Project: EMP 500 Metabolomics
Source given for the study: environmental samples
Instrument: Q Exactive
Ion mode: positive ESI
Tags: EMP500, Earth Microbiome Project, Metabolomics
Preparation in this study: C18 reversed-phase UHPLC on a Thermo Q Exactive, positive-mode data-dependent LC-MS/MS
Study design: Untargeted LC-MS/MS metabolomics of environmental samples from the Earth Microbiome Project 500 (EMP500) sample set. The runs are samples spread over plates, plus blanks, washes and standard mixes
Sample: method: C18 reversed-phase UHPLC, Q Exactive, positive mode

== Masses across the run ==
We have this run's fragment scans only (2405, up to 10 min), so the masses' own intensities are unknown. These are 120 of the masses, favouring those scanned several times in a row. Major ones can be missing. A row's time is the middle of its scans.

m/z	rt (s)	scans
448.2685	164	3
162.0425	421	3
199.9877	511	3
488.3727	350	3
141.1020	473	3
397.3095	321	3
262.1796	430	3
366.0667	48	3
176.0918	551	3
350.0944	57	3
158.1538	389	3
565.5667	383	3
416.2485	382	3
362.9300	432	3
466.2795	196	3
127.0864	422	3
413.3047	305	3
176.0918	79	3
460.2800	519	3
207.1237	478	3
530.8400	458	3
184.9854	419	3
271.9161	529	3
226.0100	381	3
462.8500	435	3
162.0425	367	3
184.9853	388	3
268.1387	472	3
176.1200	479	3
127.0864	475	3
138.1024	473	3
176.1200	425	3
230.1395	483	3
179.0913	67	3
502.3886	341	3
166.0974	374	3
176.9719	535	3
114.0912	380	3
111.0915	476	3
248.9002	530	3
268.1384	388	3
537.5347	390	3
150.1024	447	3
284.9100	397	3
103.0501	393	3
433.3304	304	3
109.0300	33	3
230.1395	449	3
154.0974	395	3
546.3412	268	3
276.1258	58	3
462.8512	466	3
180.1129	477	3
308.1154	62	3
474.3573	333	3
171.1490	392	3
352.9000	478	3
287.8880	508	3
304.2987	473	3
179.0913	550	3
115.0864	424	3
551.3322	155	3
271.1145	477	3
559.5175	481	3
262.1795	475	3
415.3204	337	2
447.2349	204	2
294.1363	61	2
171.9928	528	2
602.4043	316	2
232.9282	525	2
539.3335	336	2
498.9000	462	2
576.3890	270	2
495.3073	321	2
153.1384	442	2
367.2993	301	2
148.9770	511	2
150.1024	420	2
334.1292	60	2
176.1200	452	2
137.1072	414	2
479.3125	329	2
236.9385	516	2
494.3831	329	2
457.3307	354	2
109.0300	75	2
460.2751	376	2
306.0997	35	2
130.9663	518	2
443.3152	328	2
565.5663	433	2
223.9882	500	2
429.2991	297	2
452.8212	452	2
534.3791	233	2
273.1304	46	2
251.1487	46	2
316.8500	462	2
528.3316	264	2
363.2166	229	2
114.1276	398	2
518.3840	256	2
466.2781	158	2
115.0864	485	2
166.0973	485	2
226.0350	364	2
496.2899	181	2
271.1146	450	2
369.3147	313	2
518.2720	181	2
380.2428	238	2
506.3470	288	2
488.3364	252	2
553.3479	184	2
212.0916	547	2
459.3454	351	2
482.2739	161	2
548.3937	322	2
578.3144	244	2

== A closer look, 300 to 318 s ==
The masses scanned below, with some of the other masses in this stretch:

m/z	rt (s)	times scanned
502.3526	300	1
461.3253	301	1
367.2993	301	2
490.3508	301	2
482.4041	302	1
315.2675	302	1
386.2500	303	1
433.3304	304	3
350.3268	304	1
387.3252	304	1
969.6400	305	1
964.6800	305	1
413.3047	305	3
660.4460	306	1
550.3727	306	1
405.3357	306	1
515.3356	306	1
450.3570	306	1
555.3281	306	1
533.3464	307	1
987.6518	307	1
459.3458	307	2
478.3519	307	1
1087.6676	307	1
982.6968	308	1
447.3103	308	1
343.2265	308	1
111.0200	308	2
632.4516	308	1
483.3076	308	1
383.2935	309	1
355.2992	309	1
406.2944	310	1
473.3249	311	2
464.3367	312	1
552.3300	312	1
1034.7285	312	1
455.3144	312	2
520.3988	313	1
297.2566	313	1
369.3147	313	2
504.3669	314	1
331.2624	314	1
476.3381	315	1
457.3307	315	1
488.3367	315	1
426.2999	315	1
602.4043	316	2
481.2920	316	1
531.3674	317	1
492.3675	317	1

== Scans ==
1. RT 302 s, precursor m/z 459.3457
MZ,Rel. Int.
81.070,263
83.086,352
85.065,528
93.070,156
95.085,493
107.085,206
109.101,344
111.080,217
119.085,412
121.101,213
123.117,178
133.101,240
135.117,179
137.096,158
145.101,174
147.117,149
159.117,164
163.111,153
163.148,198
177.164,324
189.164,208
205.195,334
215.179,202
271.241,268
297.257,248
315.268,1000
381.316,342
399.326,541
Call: The ion is C29H47O4+. Estimated probability 0.99.
Fragment ions:
- 81.070 C6H9+
- 83.086 C6H11+
- 85.065 C5H9O+
- 93.070 C7H9+
- 95.085 C7H11+
- 107.085 C8H11+
- 109.101 C8H13+
- 111.080 C7H11O+
- 119.085 C9H11+
- 121.101 C9H13+
- 123.117 C9H15+
- 133.101 C10H13+
- 135.117 C10H15+
- 137.096 C9H13O+
- 145.101 C11H13+
- 147.117 C11H15+
- 159.117 C12H15+
- 163.111 C11H15O+
- 163.148 C12H19+
- 177.164 C13H21+
- 189.164 C14H21+
- 205.195 C15H25+
- 215.179 C16H23+
- 271.241 C20H31+
- 297.257 C22H33+
- 315.268 C22H35O+
- 381.316 C27H41O+ (C2H6O3 lost)
- 399.326 C27H43O2+ (C2H4O2 lost)

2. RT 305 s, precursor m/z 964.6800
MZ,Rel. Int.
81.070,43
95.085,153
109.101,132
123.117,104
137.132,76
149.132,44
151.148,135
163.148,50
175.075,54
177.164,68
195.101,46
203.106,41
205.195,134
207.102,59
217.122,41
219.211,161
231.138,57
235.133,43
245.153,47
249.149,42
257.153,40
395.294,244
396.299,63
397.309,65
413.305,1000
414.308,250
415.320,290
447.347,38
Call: Low-mass fragments fit 163.148 C12H19+, 151.148 C11H19+, 137.132 C10H17+, 123.117 C9H15+, 109.101 C8H13+, 95.085 C7H11+. Formula: undetermined. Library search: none.

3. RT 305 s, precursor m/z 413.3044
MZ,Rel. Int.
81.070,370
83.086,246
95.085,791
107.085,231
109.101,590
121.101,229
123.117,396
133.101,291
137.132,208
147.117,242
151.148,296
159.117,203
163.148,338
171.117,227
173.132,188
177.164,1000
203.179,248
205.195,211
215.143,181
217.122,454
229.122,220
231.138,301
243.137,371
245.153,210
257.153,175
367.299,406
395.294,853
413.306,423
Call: The ion is C27H41O3+. Estimated probability 1.00.
Fragment ions:
- 81.070 C6H9+
- 83.086 C6H11+
- 95.085 C7H11+
- 107.085 C8H11+
- 109.101 C8H13+
- 121.101 C9H13+
- 123.117 C9H15+
- 133.101 C10H13+
- 137.132 C10H17+
- 147.117 C11H15+
- 151.148 C11H19+
- 159.117 C12H15+
- 163.148 C12H19+
- 171.117 C13H15+
- 173.132 C13H17+
- 177.164 C13H21+
- 203.179 C15H23+
- 205.195 C15H25+
- 215.143 C15H19O+
- 217.122 C14H17O2+
- 229.122 C15H17O2+
- 231.138 C15H19O2+
- 243.137 C16H19O2+
- 245.153 C16H21O2+
- 257.153 C17H21O2+
- 367.299 C26H39O+ (CH2O2 lost)
- 395.294 C27H39O2+ (H2O lost)
- 413.306 precursor

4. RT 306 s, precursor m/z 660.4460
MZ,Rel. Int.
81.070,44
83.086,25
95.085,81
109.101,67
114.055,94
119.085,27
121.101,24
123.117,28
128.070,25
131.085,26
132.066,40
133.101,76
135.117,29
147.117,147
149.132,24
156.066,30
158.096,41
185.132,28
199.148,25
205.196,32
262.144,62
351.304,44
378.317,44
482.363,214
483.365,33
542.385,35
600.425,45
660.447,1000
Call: C38H62NO8+; most likely C38H61NO8 as [M+H]+. No structure assigned. Estimated probability 0.85.
Fragment ions:
- 81.070 C6H9+
- 83.086 C6H11+
- 95.085 C7H11+
- 109.101 C8H13+
- 114.055 C5H8NO2+
- 119.085 C9H11+
- 121.101 C9H13+
- 123.117 C9H15+
- 128.070 C6H10NO2+
- 131.085 C10H11+
- 132.066 C5H10NO3+
- 133.101 C10H13+
- 135.117 C10H15+
- 147.117 C11H15+
- 149.132 C11H17+
- 156.066 C7H10NO3+
- 158.096 C11H12N+
- 185.132 C14H17+
- 199.148 C15H19+
- 262.144 C15H20NO3+
- 351.304 C26H39+
- 378.317 C27H40N+
- 482.363 C31H48NO3+
- 542.385 C33H52NO5+
- 600.425 C36H58NO6+ (C2H4O2 lost)
- 660.447 precursor

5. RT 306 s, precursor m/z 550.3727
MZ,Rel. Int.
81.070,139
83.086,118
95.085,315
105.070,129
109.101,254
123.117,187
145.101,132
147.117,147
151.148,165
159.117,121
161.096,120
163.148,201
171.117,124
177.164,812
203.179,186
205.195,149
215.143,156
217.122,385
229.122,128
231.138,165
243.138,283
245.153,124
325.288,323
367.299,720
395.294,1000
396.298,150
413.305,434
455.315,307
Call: C31H52NO7+; most likely C31H48O7 as [M+NH4]+. No structure assigned. Estimated probability 0.99.
Fragment ions:
- 81.070 C6H9+
- 83.086 C6H11+
- 95.085 C7H11+
- 105.070 C8H9+
- 109.101 C8H13+
- 123.117 C9H15+
- 145.101 C11H13+
- 147.117 C11H15+
- 151.148 C11H19+
- 159.117 C12H15+
- 161.096 C11H13O+
- 163.148 C12H19+
- 171.117 C13H15+
- 177.164 C13H21+
- 203.179 C15H23+
- 205.195 C15H25+
- 215.143 C15H19O+
- 217.122 C14H17O2+
- 229.122 C15H17O2+
- 231.138 C15H19O2+
- 243.138 C16H19O2+
- 245.153 C16H21O2+
- 325.288 C24H37+
- 367.299 C26H39O+
- 413.305 C27H41O3+
- 455.315 C29H43O4+

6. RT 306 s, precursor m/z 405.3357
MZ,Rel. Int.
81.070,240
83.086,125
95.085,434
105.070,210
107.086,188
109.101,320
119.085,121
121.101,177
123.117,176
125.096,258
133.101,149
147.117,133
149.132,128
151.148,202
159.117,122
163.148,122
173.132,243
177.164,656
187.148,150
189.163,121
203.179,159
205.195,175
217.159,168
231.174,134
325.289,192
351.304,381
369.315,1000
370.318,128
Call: The ion is C26H45O3+. Estimated probability 0.99.
Fragment ions:
- 81.070 C6H9+
- 83.086 C6H11+
- 95.085 C7H11+
- 105.070 C8H9+
- 107.086 C8H11+
- 109.101 C8H13+
- 119.085 C9H11+
- 121.101 C9H13+
- 123.117 C9H15+
- 125.096 C8H13O+
- 133.101 C10H13+
- 147.117 C11H15+
- 149.132 C11H17+
- 151.148 C11H19+
- 159.117 C12H15+
- 163.148 C12H19+
- 173.132 C13H17+
- 177.164 C13H21+
- 187.148 C14H19+
- 189.163 C14H21+
- 203.179 C15H23+
- 205.195 C15H25+
- 217.159 C15H21O+
- 231.174 C16H23O+
- 325.289 C24H37+
- 351.304 C26H39+ (3 H2O lost)
- 369.315 C26H41O+ (2 H2O lost)

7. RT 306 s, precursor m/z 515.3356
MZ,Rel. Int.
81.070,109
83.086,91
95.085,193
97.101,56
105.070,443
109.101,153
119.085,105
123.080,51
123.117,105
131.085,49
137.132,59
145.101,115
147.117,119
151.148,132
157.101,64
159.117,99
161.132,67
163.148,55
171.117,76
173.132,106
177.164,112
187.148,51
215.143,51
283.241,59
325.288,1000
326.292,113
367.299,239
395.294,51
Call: Elutes with scan 5, and together they fit one molecule, C31H48O7, as [M+NH4]+ there and [M+H-H2O]+ here. The ion is then C31H47O6+.
Fragment ions:
- 81.070 C6H9+
- 83.086 C6H11+
- 95.085 C7H11+
- 97.101 C7H13+
- 105.070 C8H9+
- 109.101 C8H13+
- 119.085 C9H11+
- 123.080 C8H11O+
- 123.117 C9H15+
- 131.085 C10H11+
- 137.132 C10H17+
- 145.101 C11H13+
- 147.117 C11H15+
- 151.148 C11H19+
- 157.101 C12H13+
- 159.117 C12H15+
- 161.132 C12H17+
- 163.148 C12H19+
- 171.117 C13H15+
- 173.132 C13H17+
- 177.164 C13H21+
- 187.148 C14H19+
- 215.143 C15H19O+
- 283.241 C21H31+
- 325.288 C24H37+
- 367.299 C26H39O+
- 395.294 C27H39O2+

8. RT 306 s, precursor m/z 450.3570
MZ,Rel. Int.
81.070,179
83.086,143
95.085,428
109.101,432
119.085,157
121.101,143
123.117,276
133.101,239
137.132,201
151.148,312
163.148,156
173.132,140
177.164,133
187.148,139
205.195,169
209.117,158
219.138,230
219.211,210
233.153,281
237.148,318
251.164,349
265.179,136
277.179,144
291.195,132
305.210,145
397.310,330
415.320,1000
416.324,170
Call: Tentative composition C27H48NO4+. Estimated probability 0.87.
Structure candidates for C27H44O4 [M+NH4]+, most likely first:
- Calcitetrol, C=C1C(=CC=C2CCCC3(C)C2CCC3C(C)CCC(O)C(C)(C)O)CC(O)CC1O: 0.24
- 1-alpha-25,26-dihydroxy-vitamin D3, C=C1C(=CC=C2CCCC3(C)C2CCC3C(C)CCCC(C)(O)CO)CC(O)CC1O: 0.08
- something else: 0.68
Fragment ions:
- 81.070 C6H9+
- 83.086 C6H11+
- 95.085 C7H11+
- 109.101 C8H13+
- 119.085 C9H11+
- 121.101 C9H13+
- 123.117 C9H15+
- 133.101 C10H13+
- 137.132 C10H17+
- 151.148 C11H19+
- 163.148 C12H19+
- 173.132 C13H17+
- 177.164 C13H21+
- 187.148 C14H19+
- 205.195 C15H25+
- 209.117 C12H17O3+
- 219.138 C14H19O2+
- 219.211 C16H27+
- 233.153 C15H21O2+
- 237.148 C14H21O3+
- 251.164 C15H23O3+
- 265.179 C16H25O3+
- 277.179 C17H25O3+
- 291.195 C18H27O3+
- 305.210 C19H29O3+
- 397.310 C27H41O2+ (2 H2O + NH3 lost)
- 415.320 C27H43O3+ (H2O + NH3 lost)

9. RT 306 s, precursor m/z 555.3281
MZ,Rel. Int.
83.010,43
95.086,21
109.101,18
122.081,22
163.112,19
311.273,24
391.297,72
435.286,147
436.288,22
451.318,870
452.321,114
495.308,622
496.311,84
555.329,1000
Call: Elutes with scan 5, and the two masses fit one molecule, C31H48O7, as [M+NH4]+ there and [M+Na]+ here. That would make the ion C31H48NaO7+.
Fragment ions:
- 83.010 C2H4NaO2+
- 391.297 C26H40NaO+
- 435.286 C27H40NaO3+
- 451.318 C28H44NaO3+
- 495.308 C29H44NaO5+ (C2H4O2 lost)
- 555.329 precursor

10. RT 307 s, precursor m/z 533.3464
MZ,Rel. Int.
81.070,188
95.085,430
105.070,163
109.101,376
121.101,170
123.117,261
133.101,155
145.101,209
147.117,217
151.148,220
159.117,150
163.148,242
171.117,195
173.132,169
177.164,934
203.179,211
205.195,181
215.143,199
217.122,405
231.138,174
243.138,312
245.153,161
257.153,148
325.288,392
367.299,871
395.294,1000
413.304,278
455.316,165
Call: Appears at about the same time as scan 5, and the two masses fit one molecule, C31H48O7, as [M+NH4]+ there and [M+H]+ here. That would make the ion C31H49O7+.
Fragment ions:
- 81.070 C6H9+
- 95.085 C7H11+
- 105.070 C8H9+
- 109.101 C8H13+
- 121.101 C9H13+
- 123.117 C9H15+
- 133.101 C10H13+
- 145.101 C11H13+
- 147.117 C11H15+
- 151.148 C11H19+
- 159.117 C12H15+
- 163.148 C12H19+
- 171.117 C13H15+
- 173.132 C13H17+
- 177.164 C13H21+
- 203.179 C15H23+
- 205.195 C15H25+
- 215.143 C15H19O+
- 217.122 C14H17O2+
- 231.138 C15H19O2+
- 243.138 C16H19O2+
- 245.153 C16H21O2+
- 257.153 C17H21O2+
- 325.288 C24H37+
- 367.299 C26H39O+
- 395.294 C27H39O2+
- 413.304 C27H41O3+
- 455.316 C29H43O4+ (C2H6O3 lost)

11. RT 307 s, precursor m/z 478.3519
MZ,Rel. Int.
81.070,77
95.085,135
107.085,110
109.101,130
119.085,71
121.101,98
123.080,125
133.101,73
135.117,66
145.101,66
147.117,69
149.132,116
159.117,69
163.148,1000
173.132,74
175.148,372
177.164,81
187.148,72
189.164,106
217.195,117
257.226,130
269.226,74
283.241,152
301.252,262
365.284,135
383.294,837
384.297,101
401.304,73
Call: C28H48NO5+; most likely C28H44O5 as [M+NH4]+. No structure assigned. Estimated probability 0.98.
Fragment ions:
- 81.070 C6H9+
- 95.085 C7H11+
- 107.085 C8H11+
- 109.101 C8H13+
- 119.085 C9H11+
- 121.101 C9H13+
- 123.080 C8H11O+
- 133.101 C10H13+
- 135.117 C10H15+
- 145.101 C11H13+
- 147.117 C11H15+
- 149.132 C11H17+
- 159.117 C12H15+
- 163.148 C12H19+
- 173.132 C13H17+
- 175.148 C13H19+
- 177.164 C13H21+
- 187.148 C14H19+
- 189.164 C14H21+
- 217.195 C16H25+
- 257.226 C19H29+
- 269.226 C20H29+
- 283.241 C21H31+
- 301.252 C21H33O+
- 365.284 C26H37O+
- 383.294 C26H39O2+
- 401.304 C26H41O3+ (C2H7NO2 lost)

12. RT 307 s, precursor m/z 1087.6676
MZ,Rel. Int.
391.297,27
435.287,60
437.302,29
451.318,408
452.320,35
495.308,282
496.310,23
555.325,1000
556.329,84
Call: Elutes with scan 5, and together they fit one molecule, C31H48O7, as [M+NH4]+ there and [2M+Na]+ here. The ion is then C62H96NaO14+.

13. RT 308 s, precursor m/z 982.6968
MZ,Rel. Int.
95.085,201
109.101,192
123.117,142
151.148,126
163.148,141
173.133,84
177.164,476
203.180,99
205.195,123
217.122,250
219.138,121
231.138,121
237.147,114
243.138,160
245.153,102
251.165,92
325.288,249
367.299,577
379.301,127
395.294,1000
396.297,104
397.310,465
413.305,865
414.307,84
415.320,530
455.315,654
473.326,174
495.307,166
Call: Low-mass fragments fit 173.133 C13H17+, 163.148 C12H19+, 151.148 C11H19+, 123.117 C9H15+, 109.101 C8H13+, 95.085 C7H11+. Formula: undetermined. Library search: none.

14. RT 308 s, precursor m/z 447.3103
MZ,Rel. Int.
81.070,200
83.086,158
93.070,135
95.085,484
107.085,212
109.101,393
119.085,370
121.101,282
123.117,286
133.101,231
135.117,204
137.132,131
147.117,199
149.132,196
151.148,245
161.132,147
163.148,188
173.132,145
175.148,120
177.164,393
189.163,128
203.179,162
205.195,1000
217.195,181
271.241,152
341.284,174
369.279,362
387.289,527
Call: The ion is C27H43O5+. Estimated probability 0.99.
Fragment ions:
- 81.070 C6H9+
- 83.086 C6H11+
- 93.070 C7H9+
- 95.085 C7H11+
- 107.085 C8H11+
- 109.101 C8H13+
- 119.085 C9H11+
- 121.101 C9H13+
- 123.117 C9H15+
- 133.101 C10H13+
- 135.117 C10H15+
- 137.132 C10H17+
- 147.117 C11H15+
- 149.132 C11H17+
- 151.148 C11H19+
- 161.132 C12H17+
- 163.148 C12H19+
- 173.132 C13H17+
- 175.148 C13H19+
- 177.164 C13H21+
- 189.163 C14H21+
- 203.179 C15H23+
- 205.195 C15H25+
- 217.195 C16H25+
- 271.241 C20H31+
- 341.284 C24H37O+
- 369.279 C25H37O2+ (C2H6O3 lost)
- 387.289 C25H39O3+ (C2H4O2 lost)

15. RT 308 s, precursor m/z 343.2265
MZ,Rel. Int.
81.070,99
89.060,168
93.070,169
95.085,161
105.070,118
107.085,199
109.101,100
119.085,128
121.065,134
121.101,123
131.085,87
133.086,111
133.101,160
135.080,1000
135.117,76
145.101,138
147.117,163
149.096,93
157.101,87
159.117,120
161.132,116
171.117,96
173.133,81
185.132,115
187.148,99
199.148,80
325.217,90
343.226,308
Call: The ion is C22H31O3+. Estimated probability 1.00.
Fragment ions:
- 81.070 C6H9+
- 93.070 C7H9+
- 95.085 C7H11+
- 105.070 C8H9+
- 107.085 C8H11+
- 109.101 C8H13+
- 119.085 C9H11+
- 121.065 C8H9O+
- 121.101 C9H13+
- 131.085 C10H11+
- 133.101 C10H13+
- 135.080 C9H11O+
- 135.117 C10H15+
- 145.101 C11H13+
- 147.117 C11H15+
- 149.096 C10H13O+
- 157.101 C12H13+
- 159.117 C12H15+
- 161.132 C12H17+
- 171.117 C13H15+
- 173.133 C13H17+
- 185.132 C14H17+
- 187.148 C14H19+
- 199.148 C15H19+
- 325.217 C22H29O2+ (H2O lost)
- 343.226 precursor

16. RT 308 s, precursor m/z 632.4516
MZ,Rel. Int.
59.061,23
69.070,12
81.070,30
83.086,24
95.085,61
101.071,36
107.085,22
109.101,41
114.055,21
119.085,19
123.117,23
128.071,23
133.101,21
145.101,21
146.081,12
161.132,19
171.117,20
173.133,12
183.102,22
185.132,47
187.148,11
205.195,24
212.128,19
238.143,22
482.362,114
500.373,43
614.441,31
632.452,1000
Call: Tentative composition C37H62NO7+. Estimated probability 0.60.
Fragment ions:
- 69.070 C5H9+
- 81.070 C6H9+
- 83.086 C6H11+
- 95.085 C7H11+
- 107.085 C8H11+
- 109.101 C8H13+
- 119.085 C9H11+
- 123.117 C9H15+
- 133.101 C10H13+
- 145.101 C11H13+
- 161.132 C12H17+
- 171.117 C13H15+
- 173.133 C13H17+
- 183.102 C10H15O3+
- 185.132 C14H17+
- 187.148 C14H19+
- 205.195 C15H25+
- 212.128 C11H18NO3+
- 238.143 C13H20NO3+
- 482.362 C31H48NO3+
- 500.373 C31H50NO4+
- 614.441 C37H60NO6+ (H2O lost)
- 632.452 precursor

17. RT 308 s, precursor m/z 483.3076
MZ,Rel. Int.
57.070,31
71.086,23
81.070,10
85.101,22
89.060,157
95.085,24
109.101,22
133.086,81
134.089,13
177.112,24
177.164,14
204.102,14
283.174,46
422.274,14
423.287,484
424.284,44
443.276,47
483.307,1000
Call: Elutes with scan 11, and the two masses fit one molecule, C28H44O5, as [M+NH4]+ there and [M+Na]+ here. So this ion is probably C28H44NaO5+.
Fragment ions:
- 57.070 C4H9+
- 71.086 C5H11+
- 85.101 C6H13+
- 95.085 C7H11+
- 109.101 C8H13+
- 423.287 C26H40NaO3+ (C2H4O2 lost)
- 443.276 C25H40NaO5+ (C3H4 lost)
- 483.307 precursor

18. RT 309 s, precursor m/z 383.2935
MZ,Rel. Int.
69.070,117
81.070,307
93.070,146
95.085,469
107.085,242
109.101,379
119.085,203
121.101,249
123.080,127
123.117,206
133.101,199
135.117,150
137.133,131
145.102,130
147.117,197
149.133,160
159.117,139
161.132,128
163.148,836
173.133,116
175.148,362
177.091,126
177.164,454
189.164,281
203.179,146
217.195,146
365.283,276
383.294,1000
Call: The ion is C26H39O2+. Estimated probability 1.00.
Fragment ions:
- 69.070 C5H9+
- 81.070 C6H9+
- 93.070 C7H9+
- 95.085 C7H11+
- 107.085 C8H11+
- 109.101 C8H13+
- 119.085 C9H11+
- 121.101 C9H13+
- 123.080 C8H11O+
- 123.117 C9H15+
- 133.101 C10H13+
- 135.117 C10H15+
- 137.133 C10H17+
- 145.102 C11H13+
- 147.117 C11H15+
- 149.133 C11H17+
- 159.117 C12H15+
- 161.132 C12H17+
- 163.148 C12H19+
- 173.133 C13H17+
- 175.148 C13H19+
- 177.091 C11H13O2+
- 177.164 C13H21+
- 189.164 C14H21+
- 203.179 C15H23+
- 217.195 C16H25+
- 365.283 C26H37O+ (H2O lost)
- 383.294 precursor

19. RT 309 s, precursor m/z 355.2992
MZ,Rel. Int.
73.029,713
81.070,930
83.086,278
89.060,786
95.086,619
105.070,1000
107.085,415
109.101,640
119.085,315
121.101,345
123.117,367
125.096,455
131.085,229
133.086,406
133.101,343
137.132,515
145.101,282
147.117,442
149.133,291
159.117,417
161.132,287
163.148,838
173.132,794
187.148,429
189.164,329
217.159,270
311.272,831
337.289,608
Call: The ion is C25H39O+. Estimated probability 1.00.
Fragment ions:
- 81.070 C6H9+
- 83.086 C6H11+
- 95.086 C7H11+
- 105.070 C8H9+
- 107.085 C8H11+
- 109.101 C8H13+
- 119.085 C9H11+
- 121.101 C9H13+
- 123.117 C9H15+
- 125.096 C8H13O+
- 131.085 C10H11+
- 133.101 C10H13+
- 137.132 C10H17+
- 145.101 C11H13+
- 147.117 C11H15+
- 149.133 C11H17+
- 159.117 C12H15+
- 161.132 C12H17+
- 163.148 C12H19+
- 173.132 C13H17+
- 187.148 C14H19+
- 189.164 C14H21+
- 217.159 C15H21O+
- 311.272 C23H35+ (C2H4O lost)
- 337.289 C25H37+ (H2O lost)

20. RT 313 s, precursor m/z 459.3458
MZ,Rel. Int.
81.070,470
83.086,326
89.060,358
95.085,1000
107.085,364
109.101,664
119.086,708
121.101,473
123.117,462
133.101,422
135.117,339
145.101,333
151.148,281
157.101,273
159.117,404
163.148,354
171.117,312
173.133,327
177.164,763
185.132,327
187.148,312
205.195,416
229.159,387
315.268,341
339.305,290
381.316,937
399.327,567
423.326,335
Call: C29H47O4+; most likely C29H46O4 as [M+H]+. No structure assigned. Estimated probability 0.73. Class: Prenol lipids.
Fragment ions:
- 81.070 C6H9+
- 83.086 C6H11+
- 95.085 C7H11+
- 107.085 C8H11+
- 109.101 C8H13+
- 119.086 C9H11+
- 121.101 C9H13+
- 123.117 C9H15+
- 133.101 C10H13+
- 135.117 C10H15+
- 145.101 C11H13+
- 151.148 C11H19+
- 157.101 C12H13+
- 159.117 C12H15+
- 163.148 C12H19+
- 171.117 C13H15+
- 173.133 C13H17+
- 177.164 C13H21+
- 185.132 C14H17+
- 187.148 C14H19+
- 205.195 C15H25+
- 229.159 C16H21O+
- 315.268 C22H35O+
- 339.305 C25H39+
- 381.316 C27H41O+ (C2H6O3 lost)
- 399.327 C27H43O2+ (C2H4O2 lost)
- 423.326 C29H43O2+ (2 H2O lost)

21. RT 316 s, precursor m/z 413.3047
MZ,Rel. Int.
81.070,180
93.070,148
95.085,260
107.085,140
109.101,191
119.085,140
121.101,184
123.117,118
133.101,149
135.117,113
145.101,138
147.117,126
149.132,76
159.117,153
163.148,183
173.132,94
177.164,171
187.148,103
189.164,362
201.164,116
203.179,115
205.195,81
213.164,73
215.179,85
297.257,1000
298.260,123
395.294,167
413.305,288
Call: The ion is C27H41O3+. Possibly formed in the source. Estimated probability 1.00.
Fragment ions:
- 81.070 C6H9+
- 93.070 C7H9+
- 95.085 C7H11+
- 107.085 C8H11+
- 109.101 C8H13+
- 119.085 C9H11+
- 121.101 C9H13+
- 123.117 C9H15+
- 133.101 C10H13+
- 135.117 C10H15+
- 145.101 C11H13+
- 147.117 C11H15+
- 149.132 C11H17+
- 159.117 C12H15+
- 163.148 C12H19+
- 173.132 C13H17+
- 177.164 C13H21+
- 187.148 C14H19+
- 189.164 C14H21+
- 201.164 C15H21+
- 203.179 C15H23+
- 205.195 C15H25+
- 213.164 C16H21+
- 215.179 C16H23+
- 297.257 C22H33+
- 395.294 C27H39O2+ (H2O lost)
- 413.305 precursor

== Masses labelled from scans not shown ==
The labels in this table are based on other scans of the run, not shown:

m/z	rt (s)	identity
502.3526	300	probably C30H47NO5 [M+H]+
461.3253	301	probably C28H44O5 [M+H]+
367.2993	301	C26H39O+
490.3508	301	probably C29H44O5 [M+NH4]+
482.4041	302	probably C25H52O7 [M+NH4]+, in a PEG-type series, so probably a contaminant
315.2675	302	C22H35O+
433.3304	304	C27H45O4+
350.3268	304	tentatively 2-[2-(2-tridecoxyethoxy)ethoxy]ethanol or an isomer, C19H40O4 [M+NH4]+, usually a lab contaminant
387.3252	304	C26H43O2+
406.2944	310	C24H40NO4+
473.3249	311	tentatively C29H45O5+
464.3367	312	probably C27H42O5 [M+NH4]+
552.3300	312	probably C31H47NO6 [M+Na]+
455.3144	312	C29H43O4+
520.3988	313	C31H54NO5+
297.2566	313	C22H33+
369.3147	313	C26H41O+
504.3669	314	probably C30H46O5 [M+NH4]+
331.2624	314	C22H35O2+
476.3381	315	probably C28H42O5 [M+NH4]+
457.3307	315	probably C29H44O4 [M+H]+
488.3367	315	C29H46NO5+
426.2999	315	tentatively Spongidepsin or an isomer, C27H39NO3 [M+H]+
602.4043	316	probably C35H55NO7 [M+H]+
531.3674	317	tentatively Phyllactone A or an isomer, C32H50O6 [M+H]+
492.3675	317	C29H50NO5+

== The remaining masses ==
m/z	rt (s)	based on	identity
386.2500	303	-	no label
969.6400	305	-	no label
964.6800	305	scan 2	no label
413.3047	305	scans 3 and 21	C27H41O3+
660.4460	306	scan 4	probably C38H61NO8 [M+H]+
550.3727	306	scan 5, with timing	probably [M+NH4]+ of the molecule that gives 533.3464 (C31H48O7)
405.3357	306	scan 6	C26H45O3+
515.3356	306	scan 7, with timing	probably [M+H-H2O]+ of the molecule that gives 533.3464 (C31H48O7)
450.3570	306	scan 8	tentatively C27H48NO4+
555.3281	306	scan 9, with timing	probably [M+Na]+ of the molecule that gives 533.3464 (C31H48O7)
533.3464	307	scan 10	probably C31H48O7 [M+H]+
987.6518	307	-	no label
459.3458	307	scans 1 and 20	probably C29H46O4 [M+H]+
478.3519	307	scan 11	probably C28H44O5 [M+NH4]+
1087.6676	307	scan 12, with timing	probably [2M+Na]+ of the molecule that gives 533.3464 (C31H48O7)
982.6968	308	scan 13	no label
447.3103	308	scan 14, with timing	probably [M+H]+ of the molecule that gives 464.3367 (C27H42O5)
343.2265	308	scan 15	C22H31O3+
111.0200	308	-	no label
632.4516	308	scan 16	tentatively C37H62NO7+
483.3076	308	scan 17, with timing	probably [M+Na]+ of the molecule that gives 478.3519 (C28H44O5)
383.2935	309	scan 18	C26H39O2+
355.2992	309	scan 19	C25H39O+
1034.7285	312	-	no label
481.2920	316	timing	probably [M+Na]+ of the molecule that gives 476.3381 (C28H42O5)

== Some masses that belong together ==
- At 307 s, 5 masses probably come from one molecule, C31H48O7: 533.3464 [M+H]+, 555.3281 [M+Na]+, 550.3727 [M+NH4]+, 515.3356 [M+H-H2O]+ and 1087.6676 [2M+Na]+.
- At 307 s, 2 masses probably come from one molecule, C28H44O5: 478.3519 [M+NH4]+ and 483.3076 [M+Na]+.
- At 312 s, 2 masses probably come from one molecule, C27H42O5: 464.3367 [M+NH4]+ and 447.3103 [M+H]+.
- At 315 s, 2 masses probably come from one molecule, C28H42O5: 476.3381 [M+NH4]+ and 481.2920 [M+Na]+.